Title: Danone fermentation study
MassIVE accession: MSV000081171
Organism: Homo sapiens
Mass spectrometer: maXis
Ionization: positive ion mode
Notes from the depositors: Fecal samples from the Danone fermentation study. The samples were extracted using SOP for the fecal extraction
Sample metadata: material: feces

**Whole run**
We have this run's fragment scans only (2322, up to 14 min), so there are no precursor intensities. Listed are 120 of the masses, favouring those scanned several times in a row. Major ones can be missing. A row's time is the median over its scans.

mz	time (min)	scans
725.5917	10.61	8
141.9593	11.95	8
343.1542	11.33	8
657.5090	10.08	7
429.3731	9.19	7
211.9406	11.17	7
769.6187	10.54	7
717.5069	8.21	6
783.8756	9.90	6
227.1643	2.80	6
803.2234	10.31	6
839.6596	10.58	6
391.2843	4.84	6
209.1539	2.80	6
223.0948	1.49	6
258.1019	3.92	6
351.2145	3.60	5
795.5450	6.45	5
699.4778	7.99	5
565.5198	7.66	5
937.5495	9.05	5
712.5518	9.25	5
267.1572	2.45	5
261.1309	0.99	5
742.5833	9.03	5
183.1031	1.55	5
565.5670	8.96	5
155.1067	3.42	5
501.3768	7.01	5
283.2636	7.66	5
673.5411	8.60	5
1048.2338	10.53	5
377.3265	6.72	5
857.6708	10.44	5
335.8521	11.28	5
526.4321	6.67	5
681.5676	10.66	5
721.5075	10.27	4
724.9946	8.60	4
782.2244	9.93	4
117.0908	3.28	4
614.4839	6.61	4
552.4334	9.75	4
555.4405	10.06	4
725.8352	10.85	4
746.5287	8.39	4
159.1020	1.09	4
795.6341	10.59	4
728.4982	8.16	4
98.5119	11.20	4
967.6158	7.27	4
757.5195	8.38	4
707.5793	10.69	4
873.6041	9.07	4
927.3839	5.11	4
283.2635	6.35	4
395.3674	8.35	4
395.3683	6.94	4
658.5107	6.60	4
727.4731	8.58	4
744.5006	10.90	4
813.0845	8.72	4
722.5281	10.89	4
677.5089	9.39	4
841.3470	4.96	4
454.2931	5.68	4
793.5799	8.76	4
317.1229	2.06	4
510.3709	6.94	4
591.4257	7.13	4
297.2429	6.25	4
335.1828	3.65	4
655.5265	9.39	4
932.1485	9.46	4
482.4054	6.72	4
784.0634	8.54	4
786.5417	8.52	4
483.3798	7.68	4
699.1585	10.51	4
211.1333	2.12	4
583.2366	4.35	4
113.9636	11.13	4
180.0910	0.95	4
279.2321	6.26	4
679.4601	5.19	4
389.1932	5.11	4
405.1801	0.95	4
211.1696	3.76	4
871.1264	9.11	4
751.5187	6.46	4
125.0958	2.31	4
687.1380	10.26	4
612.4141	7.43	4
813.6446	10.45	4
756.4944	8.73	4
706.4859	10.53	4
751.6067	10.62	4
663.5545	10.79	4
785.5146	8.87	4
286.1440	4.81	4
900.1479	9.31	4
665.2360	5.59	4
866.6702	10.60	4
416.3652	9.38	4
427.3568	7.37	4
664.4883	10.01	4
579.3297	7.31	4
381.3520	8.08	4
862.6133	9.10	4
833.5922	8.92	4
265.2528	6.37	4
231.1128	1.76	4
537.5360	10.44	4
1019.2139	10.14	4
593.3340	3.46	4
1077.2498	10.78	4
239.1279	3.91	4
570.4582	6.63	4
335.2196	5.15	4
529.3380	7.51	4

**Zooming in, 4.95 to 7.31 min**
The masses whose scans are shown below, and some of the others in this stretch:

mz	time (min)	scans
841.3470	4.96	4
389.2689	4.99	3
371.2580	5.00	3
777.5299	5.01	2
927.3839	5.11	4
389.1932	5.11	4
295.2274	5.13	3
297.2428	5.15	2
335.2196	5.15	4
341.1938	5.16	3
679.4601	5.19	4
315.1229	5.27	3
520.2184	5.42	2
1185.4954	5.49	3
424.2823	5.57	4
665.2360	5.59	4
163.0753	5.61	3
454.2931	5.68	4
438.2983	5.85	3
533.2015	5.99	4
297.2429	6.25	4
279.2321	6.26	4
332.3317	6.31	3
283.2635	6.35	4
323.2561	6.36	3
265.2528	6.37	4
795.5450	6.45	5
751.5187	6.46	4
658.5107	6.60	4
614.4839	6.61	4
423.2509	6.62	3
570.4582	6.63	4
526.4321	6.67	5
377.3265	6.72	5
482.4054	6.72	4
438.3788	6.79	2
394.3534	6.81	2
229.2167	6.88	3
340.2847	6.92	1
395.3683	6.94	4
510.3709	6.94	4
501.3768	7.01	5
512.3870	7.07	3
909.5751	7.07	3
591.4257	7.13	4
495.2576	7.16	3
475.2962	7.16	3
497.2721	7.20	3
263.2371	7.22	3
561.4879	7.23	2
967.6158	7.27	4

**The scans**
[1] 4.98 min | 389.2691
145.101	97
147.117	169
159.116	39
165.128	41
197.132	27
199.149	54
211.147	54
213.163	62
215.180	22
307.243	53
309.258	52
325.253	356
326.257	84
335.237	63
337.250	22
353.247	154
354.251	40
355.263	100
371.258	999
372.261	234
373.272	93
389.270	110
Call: Composition C24H37O4+; not identified further. (p = 1.00). Class: Steroids and steroid derivatives.
Fragment ions: m/z 145.101 C11H13+; m/z 147.117 C11H15+; m/z 165.128 C11H17O+; m/z 199.149 C15H19+; m/z 211.147 C16H19+; m/z 213.163 C16H21+; m/z 307.243 C23H31+; m/z 309.258 C23H33+ loss of CH4O4; m/z 325.253 C23H33O+ loss of CH2O2 + H2O; m/z 335.237 C24H31O+ loss of 3 H2O; m/z 353.247 C24H33O2+ loss of 2 H2O; m/z 371.258 C24H35O3+ loss of H2O; m/z 389.270 C24H37O4+ precursor

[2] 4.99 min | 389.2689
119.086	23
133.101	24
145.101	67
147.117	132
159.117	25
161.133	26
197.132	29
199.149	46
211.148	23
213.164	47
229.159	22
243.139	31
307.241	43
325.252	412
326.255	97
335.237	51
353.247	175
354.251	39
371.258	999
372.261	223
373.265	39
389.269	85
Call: Composition C24H37O4+; not identified further. (p = 1.00). Class: Steroids and steroid derivatives.
Fragment ions: m/z 145.101 C11H13+; m/z 147.117 C11H15+; m/z 199.149 C15H19+; m/z 213.164 C16H21+; m/z 307.241 C23H31+; m/z 325.252 C23H33O+ loss of CH2O2 + H2O; m/z 335.237 C24H31O+ loss of 3 H2O; m/z 353.247 C24H33O2+ loss of 2 H2O; m/z 371.258 C24H35O3+ loss of H2O; m/z 389.269 C24H37O4+ precursor

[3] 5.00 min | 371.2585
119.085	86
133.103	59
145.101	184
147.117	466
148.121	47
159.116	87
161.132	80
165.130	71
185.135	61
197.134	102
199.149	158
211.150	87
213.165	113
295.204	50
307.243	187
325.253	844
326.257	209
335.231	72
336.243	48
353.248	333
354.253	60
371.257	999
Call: Composition C24H35O3+; not identified further. (p = 1.00). Class: Steroids and steroid derivatives.
Fragment ions: m/z 119.085 C9H11+; m/z 145.101 C11H13+; m/z 147.117 C11H15+; m/z 159.116 C12H15+; m/z 161.132 C12H17+; m/z 295.204 C21H27O+ loss of C3H8O2; m/z 307.243 C23H31+ loss of CH2O2 + H2O; m/z 325.253 C23H33O+ loss of CH2O2; m/z 353.248 C24H33O2+ loss of H2O; m/z 371.257 C24H35O3+ precursor

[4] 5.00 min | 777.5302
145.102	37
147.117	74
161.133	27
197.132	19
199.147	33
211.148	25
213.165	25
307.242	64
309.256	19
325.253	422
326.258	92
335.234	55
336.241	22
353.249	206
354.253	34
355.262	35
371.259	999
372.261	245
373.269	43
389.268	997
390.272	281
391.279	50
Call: Composition C48H73O8+; not identified further. (p = 1.00). Class: Steroids and steroid derivatives.
Fragment ions: m/z 147.117 C11H15+; m/z 307.242 C23H31+; m/z 325.253 C23H33O+; m/z 353.249 C24H33O2+; m/z 371.259 C24H35O3+; m/z 389.268 C24H37O4+

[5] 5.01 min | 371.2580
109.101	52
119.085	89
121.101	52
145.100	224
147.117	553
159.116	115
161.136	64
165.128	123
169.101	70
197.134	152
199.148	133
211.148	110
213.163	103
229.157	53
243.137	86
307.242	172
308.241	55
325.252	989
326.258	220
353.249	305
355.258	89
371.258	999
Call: Composition C24H35O3+; not identified further. (p = 1.00).
Chance of each structure for C24H34O3 [M+H]+: CC(CCC(=O)O)C1CCC2C3C=CC4C=CCCC4(C)C3CC(=O)C12C (in silico) (0.10); 3-Oxo-5beta-chola-8(14),11-dien-24-oic Acid, CC(CCC(=O)O)C1CCC2=C3CCC4CC(=O)CCC4(C)C3C=CC21C (0.04); none of these (0.86)
Fragment ions: m/z 109.101 C8H13+; m/z 119.085 C9H11+; m/z 121.101 C9H13+; m/z 145.100 C11H13+; m/z 147.117 C11H15+; m/z 159.116 C12H15+; m/z 165.128 C11H17O+; m/z 169.101 C13H13+; m/z 199.148 C15H19+; m/z 211.148 C16H19+; m/z 213.163 C16H21+; m/z 243.137 C16H19O2+; m/z 307.242 C23H31+ loss of CH2O2 + H2O; m/z 325.252 C23H33O+ loss of CH2O2; m/z 371.258 C24H35O3+ precursor

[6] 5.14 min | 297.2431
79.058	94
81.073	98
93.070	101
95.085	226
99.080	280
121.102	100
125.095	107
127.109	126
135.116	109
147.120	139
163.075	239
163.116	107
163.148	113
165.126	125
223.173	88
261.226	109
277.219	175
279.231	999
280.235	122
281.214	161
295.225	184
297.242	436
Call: Composition C18H33O3+; not identified further. (p = 1.00).
Fragment ions: m/z 93.070 C7H9+; m/z 95.085 C7H11+; m/z 99.080 C6H11O+; m/z 121.102 C9H13+; m/z 135.116 C10H15+; m/z 163.148 C12H19+; m/z 279.231 C18H31O2+ loss of H2O; m/z 297.242 C18H33O3+ precursor

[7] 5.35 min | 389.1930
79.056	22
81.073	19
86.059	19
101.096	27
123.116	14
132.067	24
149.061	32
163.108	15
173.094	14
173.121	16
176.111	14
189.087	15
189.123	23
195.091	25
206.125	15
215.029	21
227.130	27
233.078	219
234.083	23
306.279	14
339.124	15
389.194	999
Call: Composition C20H30NaO6+; not identified further. (p = 0.92).
Fragment ions: m/z 101.096 C6H13O+; m/z 123.116 C9H15+; m/z 163.108 C9H16NaO+; m/z 173.094 C10H14NaO+; m/z 233.078 C11H14NaO4+; m/z 389.194 C20H30NaO6+ precursor

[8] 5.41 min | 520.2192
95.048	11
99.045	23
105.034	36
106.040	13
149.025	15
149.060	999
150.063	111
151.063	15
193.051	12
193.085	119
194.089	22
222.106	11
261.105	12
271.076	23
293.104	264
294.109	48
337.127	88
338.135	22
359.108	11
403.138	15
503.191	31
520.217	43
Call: Composition C26H34NO10+; not identified further. (p = 0.99). Class: Benzene and substituted derivatives.
Fragment ions: m/z 149.060 C9H9O2+; m/z 193.085 C11H13O3+; m/z 293.104 C18H15NO3+•; m/z 337.127 C17H21O7+; m/z 520.217 C26H34NO10+ precursor

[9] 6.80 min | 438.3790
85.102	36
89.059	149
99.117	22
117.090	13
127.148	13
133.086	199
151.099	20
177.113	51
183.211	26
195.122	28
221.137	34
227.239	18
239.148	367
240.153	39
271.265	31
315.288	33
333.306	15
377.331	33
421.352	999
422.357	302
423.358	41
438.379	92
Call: Likely formula C23H48O6 ([M+NH4]+, ion C23H52NO6+). (p = 0.97). Class: Organooxygen compounds.
Chance of each structure for C23H48O6 [M+NH4]+: 2-[2-[2-[2-(2-tridecoxyethoxy)ethoxy]ethoxy]ethoxy]ethanol, CCCCCCCCCCCCCOCCOCCOCCOCCOCCO (0.37); CCCCCCCCCCC(C)COCCOCCOCCOCCOCCO (in silico) (0.03); none of these (0.60)
Fragment ions: m/z 239.148 C10H23O6+; m/z 421.352 C23H49O6+ loss of NH3; m/z 438.379 C23H52NO6+ precursor

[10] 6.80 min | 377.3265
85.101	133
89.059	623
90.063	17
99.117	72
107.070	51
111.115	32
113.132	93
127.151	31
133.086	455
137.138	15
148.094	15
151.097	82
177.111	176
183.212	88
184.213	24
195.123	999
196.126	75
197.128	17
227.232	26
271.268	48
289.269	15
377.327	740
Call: Composition C21H45O5+; not identified further. (p = 1.00). Class: Organooxygen compounds.
Fragment ions: m/z 85.101 C6H13+; m/z 99.117 C7H15+; m/z 107.070 C4H11O3+; m/z 113.132 C8H17+; m/z 151.097 C6H15O4+; m/z 195.123 C8H19O5+; m/z 377.327 C21H45O5+ precursor

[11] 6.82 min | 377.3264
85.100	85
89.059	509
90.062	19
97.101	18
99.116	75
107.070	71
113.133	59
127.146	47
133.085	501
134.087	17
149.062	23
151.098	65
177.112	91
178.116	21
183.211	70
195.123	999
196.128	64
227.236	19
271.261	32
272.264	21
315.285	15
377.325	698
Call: Composition C21H45O5+; not identified further. (p = 1.00). Class: Organooxygen compounds.
Fragment ions: m/z 85.100 C6H13+; m/z 99.116 C7H15+; m/z 107.070 C4H11O3+; m/z 183.211 C13H27+; m/z 195.123 C8H19O5+; m/z 377.325 C21H45O5+ precursor

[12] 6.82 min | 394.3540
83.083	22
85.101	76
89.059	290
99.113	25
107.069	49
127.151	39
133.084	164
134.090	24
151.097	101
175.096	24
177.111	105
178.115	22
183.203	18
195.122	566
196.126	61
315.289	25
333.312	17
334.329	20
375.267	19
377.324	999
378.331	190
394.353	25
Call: Likely formula C21H44O5 ([M+NH4]+, ion C21H48NO5+). (p = 0.91). Class: Organooxygen compounds.
Chance of each structure for C21H44O5 [M+NH4]+: 2-[2-[2-(2-tridecoxyethoxy)ethoxy]ethoxy]ethanol, CCCCCCCCCCCCCOCCOCCOCCOCCO (0.26); 2-[2-[2-[2-(11-methyldodecoxy)ethoxy]ethoxy]ethoxy]ethanol, CC(C)CCCCCCCCCCOCCOCCOCCOCCO (0.03); none of these (0.71)
Fragment ions: m/z 85.101 C6H13+; m/z 151.097 C6H15O4+; m/z 195.122 C8H19O5+; m/z 377.324 C21H45O5+ loss of NH3; m/z 394.353 C21H48NO5+ precursor

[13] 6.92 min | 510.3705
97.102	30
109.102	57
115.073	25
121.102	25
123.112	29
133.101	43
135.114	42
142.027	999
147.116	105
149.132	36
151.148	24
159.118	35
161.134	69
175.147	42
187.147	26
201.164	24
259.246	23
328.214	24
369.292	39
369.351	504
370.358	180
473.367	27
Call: [M+H]+ of C29H52NO4P; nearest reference NCCOP(=O)(O)OC1CCC2(C)C(=CCC3C2CCC2(C)C(C(C)CCCC(C)C)CCC32)C1, or a close isomer.
Fragment ions: m/z 97.102 C7H13+; m/z 109.102 C8H13+; m/z 121.102 C9H13+; m/z 133.101 C10H13+; m/z 142.027 C2H9NO4P+; m/z 147.116 C11H15+; m/z 149.132 C11H17+; m/z 151.148 C11H19+; m/z 187.147 C14H19+; m/z 201.164 C15H21+; m/z 369.351 C27H45+

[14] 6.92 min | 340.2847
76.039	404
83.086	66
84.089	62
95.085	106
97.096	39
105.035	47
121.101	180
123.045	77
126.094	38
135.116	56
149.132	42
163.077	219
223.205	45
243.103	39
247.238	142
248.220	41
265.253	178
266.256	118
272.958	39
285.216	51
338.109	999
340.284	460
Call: Composition C20H38NO3+; not identified further.

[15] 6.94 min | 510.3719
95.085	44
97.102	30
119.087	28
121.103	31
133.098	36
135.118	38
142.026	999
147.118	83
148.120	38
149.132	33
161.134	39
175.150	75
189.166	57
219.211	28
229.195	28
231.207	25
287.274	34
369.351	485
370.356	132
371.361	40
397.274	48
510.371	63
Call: [M+H]+ of C29H52NO4P; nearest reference C(C)(CCCC(C)C)C1CCC2C3CC=C4CC(OP(=O)(O)OCCN)CCC4(C)C3CCC12C, or a close isomer.
Fragment ions: m/z 95.085 C7H11+; m/z 142.026 C2H9NO4P+; m/z 149.132 C11H17+; m/z 219.211 C16H27+; m/z 229.195 C17H25+; m/z 287.274 C21H35+; m/z 369.351 C27H45+; m/z 510.371 C29H53NO4P+ precursor

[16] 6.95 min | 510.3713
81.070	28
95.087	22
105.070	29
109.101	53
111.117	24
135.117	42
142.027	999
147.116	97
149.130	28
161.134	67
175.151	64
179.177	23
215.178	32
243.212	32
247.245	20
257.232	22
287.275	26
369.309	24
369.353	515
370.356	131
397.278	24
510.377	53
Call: Level 3: C29H52NO4P | [M+H]+ | CC(C)CCCC(C)C1CCC2C3CC=C4CC(OP(=O)(O)OCCN)CCC4(C)C3CCC12C or isomer.
Fragment ions: m/z 81.070 C6H9+; m/z 105.070 C8H9+; m/z 109.101 C8H13+; m/z 111.117 C8H15+; m/z 135.117 C10H15+; m/z 142.027 C2H9NO4P+; m/z 147.116 C11H15+

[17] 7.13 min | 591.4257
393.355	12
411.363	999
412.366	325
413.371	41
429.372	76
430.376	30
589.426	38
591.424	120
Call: Likely formula C35H58O7 ([M+H]+, ion C35H59O7+). (p = 0.95).
Chance of each structure for C35H58O7 [M+H]+: CCC(CCC(C)C1CCC2C3C(=O)C=C4CC(OC5OC(CO)C(O)C(O)C5O)CCC4(C)C3CCC12C)C(C)C (0.47); none of these (0.53)
Fragment ions: m/z 411.363 C29H47O+; m/z 429.372 C29H49O2+; m/z 591.424 C35H59O7+ precursor

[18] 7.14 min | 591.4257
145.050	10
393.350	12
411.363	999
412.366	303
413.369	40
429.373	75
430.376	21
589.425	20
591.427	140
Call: Likely formula C35H58O7 ([M+H]+, ion C35H59O7+). (p = 0.95).
Chance of each structure for C35H58O7 [M+H]+: CCC(CCC(C)C1CCC2C3C(=O)C=C4CC(OC5OC(CO)C(O)C(O)C5O)CCC4(C)C3CCC12C)C(C)C (0.47); none of these (0.53)
Fragment ions: m/z 411.363 C29H47O+; m/z 429.373 C29H49O2+

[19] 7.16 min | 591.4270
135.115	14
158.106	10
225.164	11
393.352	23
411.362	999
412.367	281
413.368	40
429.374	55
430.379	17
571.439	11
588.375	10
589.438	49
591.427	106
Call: Likely formula C35H58O7 ([M+H]+, ion C35H59O7+). (p = 0.95).
Chance of each structure for C35H58O7 [M+H]+: CCC(CCC(C)C1CCC2C3C(=O)C=C4CC(OC5OC(CO)C(O)C(O)C5O)CCC4(C)C3CCC12C)C(C)C (0.47); none of these (0.53)
Fragment ions: m/z 411.362 C29H47O+; m/z 429.374 C29H49O2+; m/z 591.427 C35H59O7+ precursor

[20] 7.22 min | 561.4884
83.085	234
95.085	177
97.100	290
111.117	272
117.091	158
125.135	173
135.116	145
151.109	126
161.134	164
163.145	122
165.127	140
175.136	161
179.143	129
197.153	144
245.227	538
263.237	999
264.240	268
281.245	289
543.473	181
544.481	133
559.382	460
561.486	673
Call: Composition C36H65O4+; not identified further. (p = 1.00).
Fragment ions: m/z 83.085 C6H11+; m/z 95.085 C7H11+; m/z 97.100 C7H13+; m/z 111.117 C8H15+; m/z 117.091 C6H13O2+; m/z 135.116 C10H15+; m/z 165.127 C11H17O+; m/z 179.143 C12H19O+; m/z 197.153 C12H21O2+; m/z 245.227 C18H29+; m/z 263.237 C18H31O+; m/z 561.486 C36H65O4+ precursor

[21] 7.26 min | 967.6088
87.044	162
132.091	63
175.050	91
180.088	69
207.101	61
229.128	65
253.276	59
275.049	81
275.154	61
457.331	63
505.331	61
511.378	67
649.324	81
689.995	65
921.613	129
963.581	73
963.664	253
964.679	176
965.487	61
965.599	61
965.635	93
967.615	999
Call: Small ions: 87.044 C4H7O2+. No formula scored well. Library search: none.

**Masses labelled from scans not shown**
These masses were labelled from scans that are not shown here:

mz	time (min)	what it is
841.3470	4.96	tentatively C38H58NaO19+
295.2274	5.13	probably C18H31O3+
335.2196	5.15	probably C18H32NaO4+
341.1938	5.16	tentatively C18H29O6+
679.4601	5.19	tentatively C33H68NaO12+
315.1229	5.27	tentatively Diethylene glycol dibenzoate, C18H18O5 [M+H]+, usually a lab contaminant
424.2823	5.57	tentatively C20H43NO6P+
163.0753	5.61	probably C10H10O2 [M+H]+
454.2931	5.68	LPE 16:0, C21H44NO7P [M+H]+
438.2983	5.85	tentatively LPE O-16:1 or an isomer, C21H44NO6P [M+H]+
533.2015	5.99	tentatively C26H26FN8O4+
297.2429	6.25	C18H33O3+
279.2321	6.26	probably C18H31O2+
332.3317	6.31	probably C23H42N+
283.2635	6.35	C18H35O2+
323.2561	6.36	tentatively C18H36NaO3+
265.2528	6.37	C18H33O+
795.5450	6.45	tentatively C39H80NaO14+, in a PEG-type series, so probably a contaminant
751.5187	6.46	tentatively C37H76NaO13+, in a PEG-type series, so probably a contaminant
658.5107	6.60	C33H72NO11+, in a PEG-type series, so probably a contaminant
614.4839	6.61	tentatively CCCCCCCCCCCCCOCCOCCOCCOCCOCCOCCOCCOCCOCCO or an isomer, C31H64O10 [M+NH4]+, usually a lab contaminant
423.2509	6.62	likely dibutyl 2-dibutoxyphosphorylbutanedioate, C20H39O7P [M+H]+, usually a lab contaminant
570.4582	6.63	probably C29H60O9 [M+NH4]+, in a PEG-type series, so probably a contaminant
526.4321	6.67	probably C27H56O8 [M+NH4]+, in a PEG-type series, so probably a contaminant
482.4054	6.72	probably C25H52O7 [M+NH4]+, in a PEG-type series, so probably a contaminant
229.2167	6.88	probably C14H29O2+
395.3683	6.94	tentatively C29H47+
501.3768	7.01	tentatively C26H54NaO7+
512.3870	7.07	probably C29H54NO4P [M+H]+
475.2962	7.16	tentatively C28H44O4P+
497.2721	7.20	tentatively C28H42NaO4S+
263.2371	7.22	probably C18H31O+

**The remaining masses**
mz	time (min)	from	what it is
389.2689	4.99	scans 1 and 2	C24H37O4+
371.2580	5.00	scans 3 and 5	C24H35O3+
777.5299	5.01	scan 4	C48H73O8+
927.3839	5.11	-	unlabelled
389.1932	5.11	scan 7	C20H30NaO6+
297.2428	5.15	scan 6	C18H33O3+
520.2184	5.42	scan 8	C26H34NO10+
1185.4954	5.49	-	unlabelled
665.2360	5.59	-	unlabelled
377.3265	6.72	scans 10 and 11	C21H45O5+, in a PEG-type series, so probably a contaminant
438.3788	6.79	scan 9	probably C23H48O6 [M+NH4]+, in a PEG-type series, so probably a contaminant
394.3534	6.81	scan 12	probably C21H44O5 [M+NH4]+, in a PEG-type series, so probably a contaminant
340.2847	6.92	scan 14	probably C20H38NO3+
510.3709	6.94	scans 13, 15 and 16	tentatively CC(C)CCCC(C)C1CCC2C3CC=C4CC(OP(=O)(O)OCCN)CCC4(C)C3CCC12C or an isomer, C29H52NO4P [M+H]+
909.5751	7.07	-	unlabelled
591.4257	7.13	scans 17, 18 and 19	probably C35H58O7 [M+H]+
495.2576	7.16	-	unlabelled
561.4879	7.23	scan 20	C36H65O4+
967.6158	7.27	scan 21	unlabelled